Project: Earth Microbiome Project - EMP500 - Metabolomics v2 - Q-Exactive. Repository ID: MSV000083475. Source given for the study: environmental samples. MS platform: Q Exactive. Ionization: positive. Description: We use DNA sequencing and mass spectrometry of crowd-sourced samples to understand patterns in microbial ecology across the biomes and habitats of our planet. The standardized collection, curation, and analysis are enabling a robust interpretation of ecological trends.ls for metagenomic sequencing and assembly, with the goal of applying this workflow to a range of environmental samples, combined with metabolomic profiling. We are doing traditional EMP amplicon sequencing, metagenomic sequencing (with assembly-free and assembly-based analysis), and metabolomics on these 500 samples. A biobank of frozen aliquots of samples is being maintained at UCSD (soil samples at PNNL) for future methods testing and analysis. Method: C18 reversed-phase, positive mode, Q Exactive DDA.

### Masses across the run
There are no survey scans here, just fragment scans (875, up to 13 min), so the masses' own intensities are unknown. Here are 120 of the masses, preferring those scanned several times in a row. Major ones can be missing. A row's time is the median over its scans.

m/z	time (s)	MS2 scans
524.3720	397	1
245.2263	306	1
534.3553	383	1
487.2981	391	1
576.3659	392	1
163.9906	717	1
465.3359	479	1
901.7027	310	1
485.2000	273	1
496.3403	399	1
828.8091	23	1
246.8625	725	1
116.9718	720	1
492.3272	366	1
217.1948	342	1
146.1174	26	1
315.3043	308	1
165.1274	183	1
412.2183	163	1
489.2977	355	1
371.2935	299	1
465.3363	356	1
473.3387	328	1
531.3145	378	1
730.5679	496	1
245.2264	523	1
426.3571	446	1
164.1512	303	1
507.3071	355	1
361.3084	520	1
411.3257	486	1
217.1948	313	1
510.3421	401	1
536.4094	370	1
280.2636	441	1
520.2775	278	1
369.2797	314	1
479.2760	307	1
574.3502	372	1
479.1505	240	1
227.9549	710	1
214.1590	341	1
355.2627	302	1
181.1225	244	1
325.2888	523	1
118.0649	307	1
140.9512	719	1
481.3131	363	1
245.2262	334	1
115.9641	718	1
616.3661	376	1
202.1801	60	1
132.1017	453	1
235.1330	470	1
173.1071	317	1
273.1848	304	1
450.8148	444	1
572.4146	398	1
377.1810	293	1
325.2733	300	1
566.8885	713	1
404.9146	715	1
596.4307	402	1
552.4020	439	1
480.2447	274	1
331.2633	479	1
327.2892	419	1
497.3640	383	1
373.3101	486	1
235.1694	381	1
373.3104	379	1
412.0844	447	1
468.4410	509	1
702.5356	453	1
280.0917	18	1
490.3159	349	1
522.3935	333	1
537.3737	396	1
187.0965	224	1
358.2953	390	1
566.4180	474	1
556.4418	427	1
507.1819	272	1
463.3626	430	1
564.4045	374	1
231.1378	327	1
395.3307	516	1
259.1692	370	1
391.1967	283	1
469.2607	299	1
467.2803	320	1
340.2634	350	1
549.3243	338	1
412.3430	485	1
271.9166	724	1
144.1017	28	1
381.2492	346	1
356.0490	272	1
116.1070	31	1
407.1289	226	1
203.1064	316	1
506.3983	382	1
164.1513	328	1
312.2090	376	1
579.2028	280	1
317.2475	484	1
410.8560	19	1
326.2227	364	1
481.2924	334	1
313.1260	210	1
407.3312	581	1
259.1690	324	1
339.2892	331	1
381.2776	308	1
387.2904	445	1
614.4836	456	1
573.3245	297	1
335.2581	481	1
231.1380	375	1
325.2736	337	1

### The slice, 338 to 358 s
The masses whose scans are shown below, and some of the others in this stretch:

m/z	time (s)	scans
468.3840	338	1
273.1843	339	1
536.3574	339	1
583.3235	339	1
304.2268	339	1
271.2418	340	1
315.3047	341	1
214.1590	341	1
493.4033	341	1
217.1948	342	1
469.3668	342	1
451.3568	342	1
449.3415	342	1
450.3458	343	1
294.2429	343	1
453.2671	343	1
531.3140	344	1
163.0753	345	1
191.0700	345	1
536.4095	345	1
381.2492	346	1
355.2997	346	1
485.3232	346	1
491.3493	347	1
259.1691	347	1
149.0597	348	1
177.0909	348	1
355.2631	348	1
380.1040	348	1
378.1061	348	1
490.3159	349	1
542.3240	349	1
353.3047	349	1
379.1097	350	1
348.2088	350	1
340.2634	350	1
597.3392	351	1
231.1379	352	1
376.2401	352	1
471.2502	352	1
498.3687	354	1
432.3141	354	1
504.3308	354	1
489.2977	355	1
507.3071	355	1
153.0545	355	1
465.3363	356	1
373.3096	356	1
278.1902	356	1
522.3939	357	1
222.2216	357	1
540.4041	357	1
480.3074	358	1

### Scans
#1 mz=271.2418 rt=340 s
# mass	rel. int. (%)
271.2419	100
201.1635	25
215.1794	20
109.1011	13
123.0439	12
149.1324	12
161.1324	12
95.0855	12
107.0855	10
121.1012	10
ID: Composition C20H31+; not identified further. (p = 1.00).
Fragment ions:
m/z 95.0855 C7H11+
m/z 107.0855 C8H11+
m/z 109.1011 C8H13+
m/z 149.1324 C11H17+
m/z 161.1324 C12H17+
m/z 201.1635 C15H21+ loss of C5H10
m/z 215.1794 C16H23+ loss of C4H8
m/z 271.2419 C20H31+ (precursor)

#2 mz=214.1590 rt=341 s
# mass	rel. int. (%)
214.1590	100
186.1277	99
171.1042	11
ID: Likely formula C15H19N ([M+H]+, ion C15H20N+). (p = 0.81).
Fragment ions:
m/z 171.1042 C12H13N+•
m/z 186.1277 C13H16N+ loss of C2H4
m/z 214.1590 C15H20N+ (precursor)

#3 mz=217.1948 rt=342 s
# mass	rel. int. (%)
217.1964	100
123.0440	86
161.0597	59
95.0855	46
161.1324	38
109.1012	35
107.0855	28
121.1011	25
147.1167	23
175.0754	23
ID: Best ion formula, uncertain: C16H25+. (p = 0.66).
Fragment ions:
m/z 95.0855 C7H11+
m/z 107.0855 C8H11+
m/z 109.1012 C8H13+
m/z 147.1167 C11H15+ loss of C5H10
m/z 161.1324 C12H17+ loss of C4H8
m/z 217.1964 C16H25+ (precursor)

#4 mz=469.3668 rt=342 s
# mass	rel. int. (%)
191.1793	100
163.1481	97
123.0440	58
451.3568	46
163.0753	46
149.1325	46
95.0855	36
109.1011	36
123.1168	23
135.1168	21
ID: Likely formula C31H48O3 ([M+H]+, ion C31H49O3+). (p = 0.79). Class: Prenol lipids.
Fragment ions:
m/z 95.0855 C7H11+
m/z 109.1011 C8H13+
m/z 123.0440 C7H7O2+
m/z 123.1168 C9H15+
m/z 149.1325 C11H17+
m/z 163.0753 C10H11O2+
m/z 163.1481 C12H19+
m/z 191.1793 C14H23+
m/z 451.3568 C31H47O2+ loss of H2O
Structure candidates for C31H48O3 [M+H]+, most likely first:
CC(=CCc1cc(O)ccc1O)CCCC(C)C(O)CC1C(C)=CCC2C(C)(C)CCCC12C: 0.21
CC(C)=CCCC(C)=CCCC(C)=CCCC(C)=CCCC(C)(O)CCc1cccc(O)c1O: 0.06
CC(C)=CCCC(C)=CCCC(C)=CCCC(C)=CCCC(C)(O)CCc1ccc(O)c(O)c1: 0.04
not listed: 0.69

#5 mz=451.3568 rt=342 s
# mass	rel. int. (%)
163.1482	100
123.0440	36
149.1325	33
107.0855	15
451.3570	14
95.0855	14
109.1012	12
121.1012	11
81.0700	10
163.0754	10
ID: Composition C31H47O2+; not identified further. (p = 0.99). Class: Prenol lipids.
Fragment ions:
m/z 81.0700 C6H9+
m/z 95.0855 C7H11+
m/z 107.0855 C8H11+
m/z 109.1012 C8H13+
m/z 123.0440 C7H7O2+
m/z 149.1325 C11H17+
m/z 163.0754 C10H11O2+
m/z 163.1482 C12H19+
m/z 451.3570 C31H47O2+ (precursor)

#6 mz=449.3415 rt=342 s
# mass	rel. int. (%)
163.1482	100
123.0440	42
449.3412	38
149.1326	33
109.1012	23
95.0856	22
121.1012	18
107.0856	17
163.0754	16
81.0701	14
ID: Best ion formula, uncertain: C31H45O2+. (p = 0.89). Class: Prenol lipids.
Fragment ions:
m/z 81.0701 C6H9+
m/z 95.0856 C7H11+
m/z 107.0856 C8H11+
m/z 109.1012 C8H13+
m/z 123.0440 C7H7O2+
m/z 149.1326 C11H17+
m/z 163.0754 C10H11O2+
m/z 163.1482 C12H19+
m/z 449.3412 C31H45O2+ (precursor)

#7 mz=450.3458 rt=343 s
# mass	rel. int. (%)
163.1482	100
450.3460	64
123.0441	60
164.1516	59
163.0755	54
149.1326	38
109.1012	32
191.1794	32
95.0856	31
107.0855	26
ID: Best ion formula, uncertain: C31H45O2+. What was isolated is the M+1 isotope of that ion. (p = 0.73)

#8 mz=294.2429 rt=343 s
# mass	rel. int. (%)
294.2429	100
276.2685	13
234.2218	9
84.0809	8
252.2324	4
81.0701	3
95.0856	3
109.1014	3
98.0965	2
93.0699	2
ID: Best ion formula, uncertain: C18H32NO2+. (p = 0.76).
Fragment ions:
m/z 81.0701 C6H9+
m/z 84.0809 C5H10N+
m/z 93.0699 C7H9+
m/z 95.0856 C7H11+
m/z 98.0965 C6H12N+
m/z 109.1014 C8H13+
m/z 234.2218 C16H28N+ loss of C2H4O2
m/z 252.2324 C16H30NO+ loss of C2H2O
m/z 294.2429 C18H32NO2+ (precursor)

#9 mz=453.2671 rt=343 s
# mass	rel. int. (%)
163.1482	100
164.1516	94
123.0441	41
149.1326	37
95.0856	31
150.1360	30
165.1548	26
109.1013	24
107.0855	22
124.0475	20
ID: Small ions: 163.1482 C12H19+, 149.1326 C11H17+, 123.0441 C7H7O2+, 109.1013 C8H13+, 107.0855 C8H11+, 95.0856 C7H11+.

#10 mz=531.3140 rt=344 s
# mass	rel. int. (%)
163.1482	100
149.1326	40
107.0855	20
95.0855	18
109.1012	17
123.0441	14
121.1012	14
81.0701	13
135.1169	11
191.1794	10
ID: Best ion formula, uncertain: C31H47O5S+. (p = 0.78). Class: Prenol lipids.
Fragment ions:
m/z 81.0701 C6H9+
m/z 95.0855 C7H11+
m/z 107.0855 C8H11+
m/z 109.1012 C8H13+
m/z 123.0441 C7H7O2+
m/z 149.1326 C11H17+
m/z 163.1482 C12H19+
m/z 191.1794 C14H23+

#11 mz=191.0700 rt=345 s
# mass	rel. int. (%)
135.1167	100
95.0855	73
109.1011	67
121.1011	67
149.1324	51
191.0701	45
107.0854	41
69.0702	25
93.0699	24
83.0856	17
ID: Composition C11H11O3+; not identified further. May be an in-source fragment.

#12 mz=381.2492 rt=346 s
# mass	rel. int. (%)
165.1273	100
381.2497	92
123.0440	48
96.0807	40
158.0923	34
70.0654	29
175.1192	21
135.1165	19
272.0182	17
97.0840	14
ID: Best ion formula, uncertain: C19H33N4O4+. (p = 0.55).
Fragment ions:
m/z 70.0654 C4H8N+
m/z 96.0807 C6H10N+
m/z 123.0440 C7H7O2+
m/z 158.0923 C6H12N3O2+
m/z 165.1273 C11H17O+
m/z 175.1192 C6H15N4O2+
m/z 381.2497 C19H33N4O4+ (precursor)

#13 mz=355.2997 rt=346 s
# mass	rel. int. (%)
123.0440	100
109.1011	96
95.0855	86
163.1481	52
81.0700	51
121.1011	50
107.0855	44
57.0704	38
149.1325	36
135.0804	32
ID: Composition C25H39O+; not identified further. (p = 0.99). Class: Prenol lipids.
Fragment ions:
m/z 57.0704 C4H9+
m/z 81.0700 C6H9+
m/z 95.0855 C7H11+
m/z 107.0855 C8H11+
m/z 109.1011 C8H13+
m/z 135.0804 C9H11O+
m/z 149.1325 C11H17+
m/z 163.1481 C12H19+
Structure candidates for C25H40O2 [M+H-H2O]+, most likely first:
CC1(C)CCCC2(C)C1CCC1(C)C(CCc3ccoc3)C(CO)CCC12: 0.13
3,7,11,15,19-pentamethylicosa-2,6,10,14,18-pentaenoic acid, CC(C)=CCCC(C)=CCCC(C)=CCCC(C)=CCCC(C)=CC(=O)O: 0.06
CC1=CCCC2C1(C)CCC(C)C2(C)CCC(CO)CCCc1ccoc1: 0.04
CC(=CCCC(CO)CCCc1ccoc1)CCC1C(C)=CCCC1(C)C: 0.03
not listed: 0.74

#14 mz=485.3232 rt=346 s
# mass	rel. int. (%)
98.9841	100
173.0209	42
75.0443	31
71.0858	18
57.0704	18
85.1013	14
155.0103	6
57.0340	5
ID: Lipid LPG O-17:0 (C23H49O8P, [M+H]+); chains and positions are not fixed. (p = 0.95).
Fragment ions:
m/z 57.0340 C3H5O+
m/z 57.0704 C4H9+
m/z 71.0858 C5H11+
m/z 75.0443 C3H7O2+
m/z 85.1013 C6H13+
m/z 98.9841 H4O4P+
m/z 155.0103 C3H8O5P+
m/z 173.0209 C3H10O6P+

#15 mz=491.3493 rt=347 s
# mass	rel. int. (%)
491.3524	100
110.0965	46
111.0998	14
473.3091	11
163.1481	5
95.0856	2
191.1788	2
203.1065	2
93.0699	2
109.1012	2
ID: Small ions: 163.1481 C12H19+, 110.0965 C7H12N+, 95.0856 C7H11+.

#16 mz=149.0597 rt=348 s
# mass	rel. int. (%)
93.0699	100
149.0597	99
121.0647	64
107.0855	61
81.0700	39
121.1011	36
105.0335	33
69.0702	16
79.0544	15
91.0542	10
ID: Composition C9H9O2+; not identified further. (p = 1.00).
Fragment ions:
m/z 79.0544 C6H7+ loss of C3H2O2
m/z 91.0542 C7H7+ loss of C2H2O2
m/z 93.0699 C7H9+ loss of C2O2
m/z 105.0335 C7H5O+ loss of C2H4O
m/z 121.0647 C8H9O+ loss of CO
m/z 149.0597 C9H9O2+ (precursor)

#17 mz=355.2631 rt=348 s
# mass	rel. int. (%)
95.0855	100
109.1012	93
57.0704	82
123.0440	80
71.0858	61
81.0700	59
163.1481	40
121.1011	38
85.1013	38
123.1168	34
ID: Composition C24H35O2+; not identified further. (p = 0.99).
Fragment ions:
m/z 57.0704 C4H9+
m/z 71.0858 C5H11+
m/z 81.0700 C6H9+
m/z 85.1013 C6H13+
m/z 95.0855 C7H11+
m/z 109.1012 C8H13+
m/z 123.0440 C7H7O2+
m/z 123.1168 C9H15+
m/z 163.1481 C12H19+

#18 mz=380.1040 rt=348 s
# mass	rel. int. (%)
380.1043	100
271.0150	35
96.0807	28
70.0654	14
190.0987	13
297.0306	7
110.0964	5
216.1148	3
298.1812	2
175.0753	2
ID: Small ions: 110.0964 C7H12N+, 96.0807 C6H10N+, 70.0654 C4H8N+. Commonly read as 70.0654 (proline immonium), though other structures fit. Tentative formulas, best first: C22H19ClNO3+, score 0.17.

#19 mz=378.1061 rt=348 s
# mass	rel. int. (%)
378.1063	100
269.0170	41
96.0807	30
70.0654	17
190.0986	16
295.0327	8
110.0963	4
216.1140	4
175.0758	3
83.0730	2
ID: Small ions: 110.0963 C7H12N+, 96.0807 C6H10N+, 70.0654 C4H8N+. Commonly read as 70.0654 (proline immonium), though other structures fit. Tentative formulas, best first: C19H25BrNO2+, score 0.39; C20H19ClF2NO2+, score 0.28; C13H21N3O8P+, score 0.26.

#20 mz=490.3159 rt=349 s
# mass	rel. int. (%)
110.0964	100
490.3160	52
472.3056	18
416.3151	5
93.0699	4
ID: Composition C28H44NO6+; not identified further. (p = 1.00).
Fragment ions:
m/z 93.0699 C7H9+
m/z 110.0964 C7H12N+
m/z 416.3151 C26H42NO3+ loss of C2H2O3
m/z 472.3056 C28H42NO5+ loss of H2O
m/z 490.3160 C28H44NO6+ (precursor)

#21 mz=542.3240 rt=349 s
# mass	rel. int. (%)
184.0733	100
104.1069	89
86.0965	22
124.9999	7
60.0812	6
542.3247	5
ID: LPC 20:5, C28H48NO7P, [M+H]+; lysophosphatidylcholine by its class-specific fragments.
Fragment ions:
m/z 60.0812 C3H10N+
m/z 86.0965 C5H12N+
m/z 104.1069 C5H14NO+
m/z 124.9999 C2H6O4P+
m/z 184.0733 C5H15NO4P+
m/z 542.3247 C28H49NO7P+ (precursor)

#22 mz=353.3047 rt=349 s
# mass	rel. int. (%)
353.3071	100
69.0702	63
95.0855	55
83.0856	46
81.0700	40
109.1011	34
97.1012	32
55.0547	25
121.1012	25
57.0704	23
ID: Composition C22H41O3+; not identified further. (p = 1.00). Class: Glycerolipids.
Fragment ions:
m/z 55.0547 C4H7+
m/z 57.0704 C4H9+
m/z 69.0702 C5H9+
m/z 81.0700 C6H9+
m/z 83.0856 C6H11+
m/z 95.0855 C7H11+
m/z 97.1012 C7H13+
m/z 109.1011 C8H13+
m/z 353.3071 C22H41O3+ (precursor)

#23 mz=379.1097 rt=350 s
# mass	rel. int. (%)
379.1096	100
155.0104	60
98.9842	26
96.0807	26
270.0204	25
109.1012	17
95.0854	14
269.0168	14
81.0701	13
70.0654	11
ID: Small ions: 109.1012 C8H13+, 96.0807 C6H10N+, 95.0854 C7H11+, 81.0701 C6H9+, 70.0654 C4H8N+. Commonly read as 70.0654 (proline immonium), though other structures fit.

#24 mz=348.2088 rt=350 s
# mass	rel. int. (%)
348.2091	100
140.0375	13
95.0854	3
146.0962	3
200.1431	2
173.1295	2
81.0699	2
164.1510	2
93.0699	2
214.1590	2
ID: Small ions: 146.0962 C10H12N+, 95.0854 C7H11+, 93.0699 C7H9+, 81.0699 C6H9+.

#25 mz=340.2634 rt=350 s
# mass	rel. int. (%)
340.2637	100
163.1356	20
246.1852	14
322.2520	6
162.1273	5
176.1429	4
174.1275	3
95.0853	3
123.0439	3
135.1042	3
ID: Likely formula C23H33NO ([M+H]+, ion C23H34NO+). (p = 0.77).
Fragment ions:
m/z 95.0853 C7H11+
m/z 135.1042 C9H13N+•
m/z 162.1273 C11H16N+
m/z 163.1356 C11H17N+•
m/z 174.1275 C12H16N+
m/z 176.1429 C12H18N+
m/z 246.1852 C16H24NO+ loss of C7H10
m/z 322.2520 C23H32N+ loss of H2O
m/z 340.2637 C23H34NO+ (precursor)

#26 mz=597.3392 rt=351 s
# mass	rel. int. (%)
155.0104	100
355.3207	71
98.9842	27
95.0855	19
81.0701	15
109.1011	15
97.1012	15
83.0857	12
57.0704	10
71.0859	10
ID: Tentatively the lipid LPI 19:0 (C28H55O12P, [M+H-H2O]+). (p = 0.68).
Fragment ions:
m/z 57.0704 C4H9+
m/z 71.0859 C5H11+
m/z 81.0701 C6H9+
m/z 83.0857 C6H11+
m/z 95.0855 C7H11+
m/z 97.1012 C7H13+
m/z 98.9842 H4O4P+
m/z 109.1011 C8H13+
m/z 155.0104 C3H8O5P+
m/z 355.3207 C22H43O3+

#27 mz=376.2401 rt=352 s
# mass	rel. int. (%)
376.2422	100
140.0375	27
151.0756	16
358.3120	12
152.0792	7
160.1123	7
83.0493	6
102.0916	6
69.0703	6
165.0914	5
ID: Small ions: 165.0914 C10H13O2+, 160.1123 C11H14N+, 151.0756 C9H11O2+, 102.0916 C5H12NO+, 83.0493 C5H7O+, 69.0703 C5H9+.

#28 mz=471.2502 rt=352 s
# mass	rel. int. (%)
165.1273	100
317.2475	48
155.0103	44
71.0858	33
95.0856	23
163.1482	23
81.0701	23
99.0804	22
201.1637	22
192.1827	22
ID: Small ions: 165.1273 C11H17O+, 163.1482 C12H19+, 99.0804 C6H11O+, 95.0856 C7H11+, 81.0701 C6H9+, 71.0858 C5H11+.

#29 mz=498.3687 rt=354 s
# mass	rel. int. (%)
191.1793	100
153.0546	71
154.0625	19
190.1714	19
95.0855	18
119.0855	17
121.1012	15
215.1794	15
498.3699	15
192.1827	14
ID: Tentative formulas, best first: C30H48N3O3+, score 0.66; C28H53NO4P+, score 0.11. If right, neutral C30H47N3O3, [M+H]+. Under C30H48N3O3+: assigned product ions: 215.1794 C16H23+, 191.1793 C14H23+, 153.0546 C8H9O3+, 119.0855 C9H11+, 95.0855 C7H11+.

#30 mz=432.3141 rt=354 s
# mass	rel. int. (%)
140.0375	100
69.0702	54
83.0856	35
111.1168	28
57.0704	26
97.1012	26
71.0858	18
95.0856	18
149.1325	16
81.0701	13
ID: Level 4: C23H45NO4S | [M+H]+.
Fragment ions:
m/z 57.0704 C4H9+
m/z 69.0702 C5H9+
m/z 71.0858 C5H11+
m/z 81.0701 C6H9+
m/z 83.0856 C6H11+
m/z 95.0856 C7H11+
m/z 97.1012 C7H13+
m/z 111.1168 C8H15+
m/z 140.0375 C3H10NO3S+
m/z 149.1325 C11H17+

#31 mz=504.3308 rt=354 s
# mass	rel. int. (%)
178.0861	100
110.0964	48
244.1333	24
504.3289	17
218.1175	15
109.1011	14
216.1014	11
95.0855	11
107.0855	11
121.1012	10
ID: Best ion formula, uncertain: C29H46NO6+. (p = 0.57).
Fragment ions:
m/z 95.0855 C7H11+
m/z 107.0855 C8H11+
m/z 109.1011 C8H13+
m/z 110.0964 C7H12N+
m/z 178.0861 C10H12NO2+
m/z 216.1014 C13H14NO2+
m/z 218.1175 C13H16NO2+
m/z 244.1333 C15H18NO2+
m/z 504.3289 C29H46NO6+ (precursor)

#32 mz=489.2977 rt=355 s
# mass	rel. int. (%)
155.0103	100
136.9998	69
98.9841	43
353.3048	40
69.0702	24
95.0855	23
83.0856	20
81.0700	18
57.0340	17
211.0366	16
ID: Small ions: 95.0855 C7H11+, 83.0856 C6H11+, 81.0700 C6H9+, 69.0702 C5H9+, 57.0340 C3H5O+. Tentative formulas, best first: C25H46O7P+, score 0.47.

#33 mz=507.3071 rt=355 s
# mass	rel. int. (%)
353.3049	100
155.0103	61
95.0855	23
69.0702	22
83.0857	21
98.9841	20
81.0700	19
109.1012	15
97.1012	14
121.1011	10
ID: Tentative formulas, best first: C25H48O8P+, score 0.68. If right, neutral C25H47O8P, [M+H]+. Under C25H48O8P+: fragments: 353.3049 C22H41O3+, 155.0103 C3H8O5P+, 109.1012 C8H13+, 98.9841 H4O4P+, 97.1012 C7H13+, 95.0855 C7H11+, 83.0857 C6H11+, 81.0700 C6H9+, 69.0702 C5H9+.

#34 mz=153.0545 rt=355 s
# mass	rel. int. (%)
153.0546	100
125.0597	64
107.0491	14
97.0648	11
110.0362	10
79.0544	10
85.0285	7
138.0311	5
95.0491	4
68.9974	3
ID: Composition C8H9O3+; not identified further. (p = 1.00).
Fragment ions:
m/z 68.9974 C3HO2+ loss of C5H8O
m/z 79.0544 C6H7+ loss of C2H2O3
m/z 85.0285 C4H5O2+ loss of C4H4O
m/z 95.0491 C6H7O+ loss of C2H2O2
m/z 97.0648 C6H9O+ loss of C2O2
m/z 107.0491 C7H7O+ loss of CH2O2
m/z 110.0362 C6H6O2+•
m/z 125.0597 C7H9O2+ loss of CO
m/z 153.0546 C8H9O3+ (precursor)

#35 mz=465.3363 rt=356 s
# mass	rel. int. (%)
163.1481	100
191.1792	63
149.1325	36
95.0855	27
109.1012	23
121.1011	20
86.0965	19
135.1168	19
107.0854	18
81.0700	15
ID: Small ions: 163.1481 C12H19+, 149.1325 C11H17+, 109.1012 C8H13+, 107.0854 C8H11+, 95.0855 C7H11+, 86.0965 C5H12N+, 81.0700 C6H9+. Commonly read as 86.0965 (leucine or isoleucine immonium), though other structures fit.

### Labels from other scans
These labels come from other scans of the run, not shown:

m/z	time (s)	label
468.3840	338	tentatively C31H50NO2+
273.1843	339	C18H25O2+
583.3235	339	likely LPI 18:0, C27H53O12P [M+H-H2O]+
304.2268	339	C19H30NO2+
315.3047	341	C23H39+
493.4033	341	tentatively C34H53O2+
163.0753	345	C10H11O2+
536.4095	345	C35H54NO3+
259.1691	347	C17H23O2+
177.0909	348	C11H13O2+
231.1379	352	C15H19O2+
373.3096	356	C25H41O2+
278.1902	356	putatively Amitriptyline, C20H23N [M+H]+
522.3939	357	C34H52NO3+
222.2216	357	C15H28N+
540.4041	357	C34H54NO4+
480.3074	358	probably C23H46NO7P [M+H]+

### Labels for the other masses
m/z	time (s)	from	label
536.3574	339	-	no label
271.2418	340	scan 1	C20H31+
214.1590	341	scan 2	probably C15H19N [M+H]+
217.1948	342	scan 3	tentatively C16H25+
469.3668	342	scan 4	probably C31H48O3 [M+H]+
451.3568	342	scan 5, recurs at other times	C31H47O2+ (perhaps background, or a peak's tail)
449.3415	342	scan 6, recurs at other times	tentatively C31H45O2+ (perhaps background, or a peak's tail)
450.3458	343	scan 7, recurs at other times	perhaps an isotope peak of C31H45O2+ (perhaps background, or a peak's tail)
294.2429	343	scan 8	tentatively C18H32NO2+
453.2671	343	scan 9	no label
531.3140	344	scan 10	tentatively C31H47O5S+
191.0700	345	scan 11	probably C11H11O3+
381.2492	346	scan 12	tentatively C19H33N4O4+
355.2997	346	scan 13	C25H39O+
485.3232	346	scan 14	LPG O-17:0, C23H49O8P [M+H]+
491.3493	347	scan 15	no label
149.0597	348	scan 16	C9H9O2+
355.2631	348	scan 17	C24H35O2+
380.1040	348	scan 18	no label
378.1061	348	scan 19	no label
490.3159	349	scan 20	C28H44NO6+
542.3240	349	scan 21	LPC 20:5, C28H48NO7P [M+H]+
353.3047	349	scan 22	C22H41O3+
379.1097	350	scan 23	no label
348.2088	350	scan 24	no label
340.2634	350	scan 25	probably C23H33NO [M+H]+
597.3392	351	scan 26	tentatively LPI 19:0, C28H55O12P [M+H-H2O]+
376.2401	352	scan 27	no label
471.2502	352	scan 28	no label
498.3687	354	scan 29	no label
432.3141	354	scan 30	probably C23H45NO4S [M+H]+
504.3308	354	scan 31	tentatively C29H46NO6+
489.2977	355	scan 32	no label
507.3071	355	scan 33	no label
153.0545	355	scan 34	C8H9O3+
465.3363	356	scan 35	no label